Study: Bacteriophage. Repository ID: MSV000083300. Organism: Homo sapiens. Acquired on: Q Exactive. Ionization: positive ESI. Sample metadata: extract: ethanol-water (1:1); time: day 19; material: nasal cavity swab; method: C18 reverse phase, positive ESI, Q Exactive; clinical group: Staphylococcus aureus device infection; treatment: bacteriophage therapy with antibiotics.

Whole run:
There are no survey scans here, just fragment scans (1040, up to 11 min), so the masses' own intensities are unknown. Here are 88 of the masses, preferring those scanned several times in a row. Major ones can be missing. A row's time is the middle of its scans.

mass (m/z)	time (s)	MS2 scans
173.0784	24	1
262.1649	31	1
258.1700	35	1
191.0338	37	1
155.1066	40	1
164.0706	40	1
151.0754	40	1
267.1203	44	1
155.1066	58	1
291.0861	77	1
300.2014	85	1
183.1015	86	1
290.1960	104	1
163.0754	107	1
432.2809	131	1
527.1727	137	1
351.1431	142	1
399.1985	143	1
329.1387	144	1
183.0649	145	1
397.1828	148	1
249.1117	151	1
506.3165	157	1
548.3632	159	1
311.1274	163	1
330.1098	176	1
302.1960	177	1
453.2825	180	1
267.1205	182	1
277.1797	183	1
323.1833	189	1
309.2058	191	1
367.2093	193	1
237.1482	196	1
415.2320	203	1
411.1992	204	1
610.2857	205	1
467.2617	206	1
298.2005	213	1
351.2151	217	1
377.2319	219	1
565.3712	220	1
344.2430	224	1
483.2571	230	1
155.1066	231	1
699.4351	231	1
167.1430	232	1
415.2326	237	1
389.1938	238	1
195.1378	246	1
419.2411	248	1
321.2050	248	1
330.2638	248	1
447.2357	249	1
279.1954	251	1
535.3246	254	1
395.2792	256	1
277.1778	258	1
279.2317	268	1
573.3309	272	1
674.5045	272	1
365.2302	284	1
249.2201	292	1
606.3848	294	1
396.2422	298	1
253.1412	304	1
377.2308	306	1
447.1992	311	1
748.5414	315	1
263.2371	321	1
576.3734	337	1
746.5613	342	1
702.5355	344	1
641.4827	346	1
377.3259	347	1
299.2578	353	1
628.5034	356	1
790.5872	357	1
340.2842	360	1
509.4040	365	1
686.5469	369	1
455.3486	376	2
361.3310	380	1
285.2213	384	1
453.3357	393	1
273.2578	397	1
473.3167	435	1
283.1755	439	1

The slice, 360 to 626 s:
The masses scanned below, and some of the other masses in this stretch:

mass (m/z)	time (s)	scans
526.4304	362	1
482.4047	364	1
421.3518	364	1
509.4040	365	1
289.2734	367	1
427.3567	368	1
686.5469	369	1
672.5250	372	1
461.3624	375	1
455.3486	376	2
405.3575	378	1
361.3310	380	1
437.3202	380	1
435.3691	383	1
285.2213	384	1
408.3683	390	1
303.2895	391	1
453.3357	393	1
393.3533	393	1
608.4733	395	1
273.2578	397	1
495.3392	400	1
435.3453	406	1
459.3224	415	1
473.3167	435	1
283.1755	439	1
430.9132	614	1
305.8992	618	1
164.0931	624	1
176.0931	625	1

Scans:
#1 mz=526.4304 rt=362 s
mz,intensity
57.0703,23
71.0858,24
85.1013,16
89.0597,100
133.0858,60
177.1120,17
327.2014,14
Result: [M+NH4]+ of C27H56O8; a weak lead is CCCCCCCCCCCCCOCCOCCOCCOCCOCCOCCOCCO or something close to it. Estimated probability 0.70. Class: Organooxygen compounds.
Fragment ions: m/z 57.0703 C4H9+; m/z 71.0858 C5H11+; m/z 85.1013 C6H13+; m/z 327.2014 C14H31O8+ loss of C13H29N

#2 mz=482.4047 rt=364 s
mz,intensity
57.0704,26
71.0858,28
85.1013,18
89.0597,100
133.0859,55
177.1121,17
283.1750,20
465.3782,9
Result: Ion C25H56NO7+, likely [M+NH4]+ of C25H52O7; structure open. Estimated probability 1.00.
Fragment ions: m/z 57.0704 C4H9+; m/z 71.0858 C5H11+; m/z 85.1013 C6H13+; m/z 283.1750 C12H27O7+ loss of C13H29N; m/z 465.3782 C25H53O7+ loss of NH3

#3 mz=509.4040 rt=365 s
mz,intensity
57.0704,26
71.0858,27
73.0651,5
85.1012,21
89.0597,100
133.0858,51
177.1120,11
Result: Comes out with scan 1, and the two masses fit one molecule, C27H56O8, as [M+NH4]+ there and [M+H]+ here. So this ion is probably C27H57O8+.
Fragment ions: m/z 57.0704 C4H9+; m/z 71.0858 C5H11+; m/z 73.0651 C4H9O+; m/z 85.1012 C6H13+

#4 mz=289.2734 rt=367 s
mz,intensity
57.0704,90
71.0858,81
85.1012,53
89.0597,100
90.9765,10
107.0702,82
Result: Ion C17H37O3+, likely [M+H]+ of C17H36O3; structure open. Estimated probability 1.00.
Fragment ions: m/z 57.0704 C4H9+; m/z 71.0858 C5H11+; m/z 85.1012 C6H13+; m/z 107.0702 C4H11O3+ loss of C13H26
Possible structures for C17H36O3 [M+H]+ (probability): 2-(2-tridecoxyethoxy)ethanol, CCCCCCCCCCCCCOCCOCCO: 0.27; other: 0.73

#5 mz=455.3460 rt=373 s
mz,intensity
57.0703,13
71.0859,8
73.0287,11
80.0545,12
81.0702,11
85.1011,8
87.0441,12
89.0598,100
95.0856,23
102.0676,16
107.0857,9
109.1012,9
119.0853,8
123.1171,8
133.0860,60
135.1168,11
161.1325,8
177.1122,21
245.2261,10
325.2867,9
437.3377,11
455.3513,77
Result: Small ions: 161.1325 C12H17+, 135.1168 C10H15+, 133.0860 C6H13O3+, 123.1171 C9H15+, 119.0853 C9H11+, 109.1012 C8H13+, 107.0857 C8H11+, 95.0856 C7H11+, 89.0598 C4H9O2+, 87.0441 C4H7O2+, 85.1011 C6H13+, 81.0702 C6H9+, 73.0287 C3H5O2+, 71.0859 C5H11+, 57.0703 C4H9+.

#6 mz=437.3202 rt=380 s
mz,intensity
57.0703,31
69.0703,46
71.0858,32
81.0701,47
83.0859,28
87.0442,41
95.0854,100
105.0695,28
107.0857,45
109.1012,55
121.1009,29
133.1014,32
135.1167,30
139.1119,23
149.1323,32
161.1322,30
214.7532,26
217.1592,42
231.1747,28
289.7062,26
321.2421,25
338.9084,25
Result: Small ions: 161.1322 C12H17+, 149.1323 C11H17+, 139.1119 C9H15O+, 135.1167 C10H15+, 133.1014 C10H13+, 121.1009 C9H13+, 109.1012 C8H13+, 107.0857 C8H11+, 105.0695 C8H9+, 95.0854 C7H11+, 87.0442 C4H7O2+, 83.0859 C6H11+, 81.0701 C6H9+, 71.0858 C5H11+, 69.0703 C5H9+, 57.0703 C4H9+.

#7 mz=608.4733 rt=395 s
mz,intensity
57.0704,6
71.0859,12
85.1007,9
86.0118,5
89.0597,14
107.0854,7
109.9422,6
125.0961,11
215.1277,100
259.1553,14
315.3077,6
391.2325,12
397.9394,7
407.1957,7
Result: Best ion formula, uncertain: C32H66NO9+. Estimated probability 0.63.
Fragment ions: m/z 57.0704 C4H9+; m/z 71.0859 C5H11+; m/z 85.1007 C6H13+; m/z 107.0854 C8H11+; m/z 125.0961 C8H13O+; m/z 215.1277 C11H19O4+

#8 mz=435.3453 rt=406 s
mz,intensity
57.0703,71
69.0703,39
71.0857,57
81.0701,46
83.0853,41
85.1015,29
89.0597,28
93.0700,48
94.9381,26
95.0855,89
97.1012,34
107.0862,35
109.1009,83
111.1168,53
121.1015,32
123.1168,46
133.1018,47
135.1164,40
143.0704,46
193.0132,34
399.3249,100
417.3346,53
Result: Ranked ion formulas (unconfirmed): C27H47O4+ 0.85. Under C27H47O4+: fragments: 399.3249 C27H43O2+, 143.0704 C7H11O3+, 135.1164 C10H15+, 133.1018 C10H13+, 123.1168 C9H15+, 121.1015 C9H13+, 111.1168 C8H15+, 109.1009 C8H13+, 107.0862 C8H11+, 97.1012 C7H13+, 95.0855 C7H11+, 93.0700 C7H9+, 85.1015 C6H13+, 83.0853 C6H11+, 81.0701 C6H9+, 71.0857 C5H11+, 69.0703 C5H9+, 57.0703 C4H9+. Mass differences fit H2O to 417.3346, 2 H2O to 399.3249.

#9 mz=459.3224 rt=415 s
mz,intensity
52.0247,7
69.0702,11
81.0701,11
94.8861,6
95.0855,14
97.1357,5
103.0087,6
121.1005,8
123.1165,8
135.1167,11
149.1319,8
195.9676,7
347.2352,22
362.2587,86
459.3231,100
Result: Best ion formula, uncertain: C30H44NaO2+. This ion alone may not settle the call. Estimated probability 0.75.
Fragment ions: m/z 69.0702 C5H9+; m/z 81.0701 C6H9+; m/z 95.0855 C7H11+; m/z 121.1005 C9H13+; m/z 123.1165 C9H15+; m/z 135.1167 C10H15+; m/z 149.1319 C11H17+; m/z 347.2352 C23H32NaO+ loss of C7H12O; m/z 362.2587 C24H35NaO+•; m/z 459.3231 C30H44NaO2+ precursor

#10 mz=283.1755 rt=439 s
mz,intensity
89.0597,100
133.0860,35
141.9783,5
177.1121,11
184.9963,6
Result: Ion C12H27O7+, likely [M+H]+ of C12H26O7; structure open. Estimated probability 0.78. Class: Organooxygen compounds.
Fragment ions: m/z 89.0597 C4H9O2+ loss of C8H18O5; m/z 133.0860 C6H13O3+ loss of C6H14O4; m/z 177.1121 C8H17O4+ loss of C4H10O3
Possible structures for C12H26O7 [M+H]+ (probability): Hexaethylene glycol, OCCOCCOCCOCCOCCOCCO: 0.48; other: 0.52

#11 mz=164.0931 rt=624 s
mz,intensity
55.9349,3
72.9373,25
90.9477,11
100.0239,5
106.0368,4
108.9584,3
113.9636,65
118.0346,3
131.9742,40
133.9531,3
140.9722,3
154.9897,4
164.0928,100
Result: Best ion formula, uncertain: C7H10N5+. This spectrum alone may not be enough to confirm it. Much of the strong signal is not assigned to this ion.

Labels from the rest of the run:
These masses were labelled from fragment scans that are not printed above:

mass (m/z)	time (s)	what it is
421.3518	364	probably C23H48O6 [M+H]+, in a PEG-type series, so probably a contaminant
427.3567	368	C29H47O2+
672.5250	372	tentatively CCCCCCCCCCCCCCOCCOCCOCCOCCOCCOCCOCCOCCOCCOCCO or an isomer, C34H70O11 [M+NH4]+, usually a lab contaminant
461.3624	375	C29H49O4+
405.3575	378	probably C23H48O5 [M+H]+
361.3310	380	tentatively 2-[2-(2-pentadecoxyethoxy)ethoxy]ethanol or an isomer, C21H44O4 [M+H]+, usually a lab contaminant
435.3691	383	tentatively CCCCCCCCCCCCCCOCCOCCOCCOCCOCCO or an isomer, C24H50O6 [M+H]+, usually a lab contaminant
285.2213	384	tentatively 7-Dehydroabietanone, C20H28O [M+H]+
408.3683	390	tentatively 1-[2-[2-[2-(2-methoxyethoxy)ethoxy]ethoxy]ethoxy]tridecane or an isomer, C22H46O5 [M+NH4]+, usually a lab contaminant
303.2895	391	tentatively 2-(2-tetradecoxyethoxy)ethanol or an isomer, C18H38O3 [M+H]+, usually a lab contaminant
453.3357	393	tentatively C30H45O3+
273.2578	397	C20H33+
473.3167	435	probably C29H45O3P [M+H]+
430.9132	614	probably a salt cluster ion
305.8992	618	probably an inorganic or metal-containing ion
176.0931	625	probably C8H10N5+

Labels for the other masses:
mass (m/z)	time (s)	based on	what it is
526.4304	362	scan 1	tentatively CCCCCCCCCCCCCOCCOCCOCCOCCOCCOCCOCCO or an isomer, C27H56O8 [M+NH4]+, usually a lab contaminant
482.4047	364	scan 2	probably C25H52O7 [M+NH4]+, in a PEG-type series, so probably a contaminant
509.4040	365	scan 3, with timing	probably [M+H]+ of the molecule that gives 526.4304 (tentatively CCCCCCCCCCCCCOCCOCCOCCOCCOCCOCCOCCO or an isomer), usually a lab contaminant
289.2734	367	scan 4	probably C17H36O3 [M+H]+, in a PEG-type series, so probably a contaminant
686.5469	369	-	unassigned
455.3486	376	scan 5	unassigned
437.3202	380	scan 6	unassigned
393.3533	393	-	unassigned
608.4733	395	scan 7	tentatively C32H66NO9+
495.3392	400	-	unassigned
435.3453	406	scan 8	unassigned
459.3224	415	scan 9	tentatively C30H44NaO2+
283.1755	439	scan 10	probably C12H26O7 [M+H]+
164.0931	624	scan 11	tentatively C7H10N5+ (the spectrum may be mixed)

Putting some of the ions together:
- At 362 s, 2 masses probably come from one molecule, tentatively CCCCCCCCCCCCCOCCOCCOCCOCCOCCOCCOCCO or an isomer (C27H56O8), usually a lab contaminant: 526.4304 [M+NH4]+ and 509.4040 [M+H]+.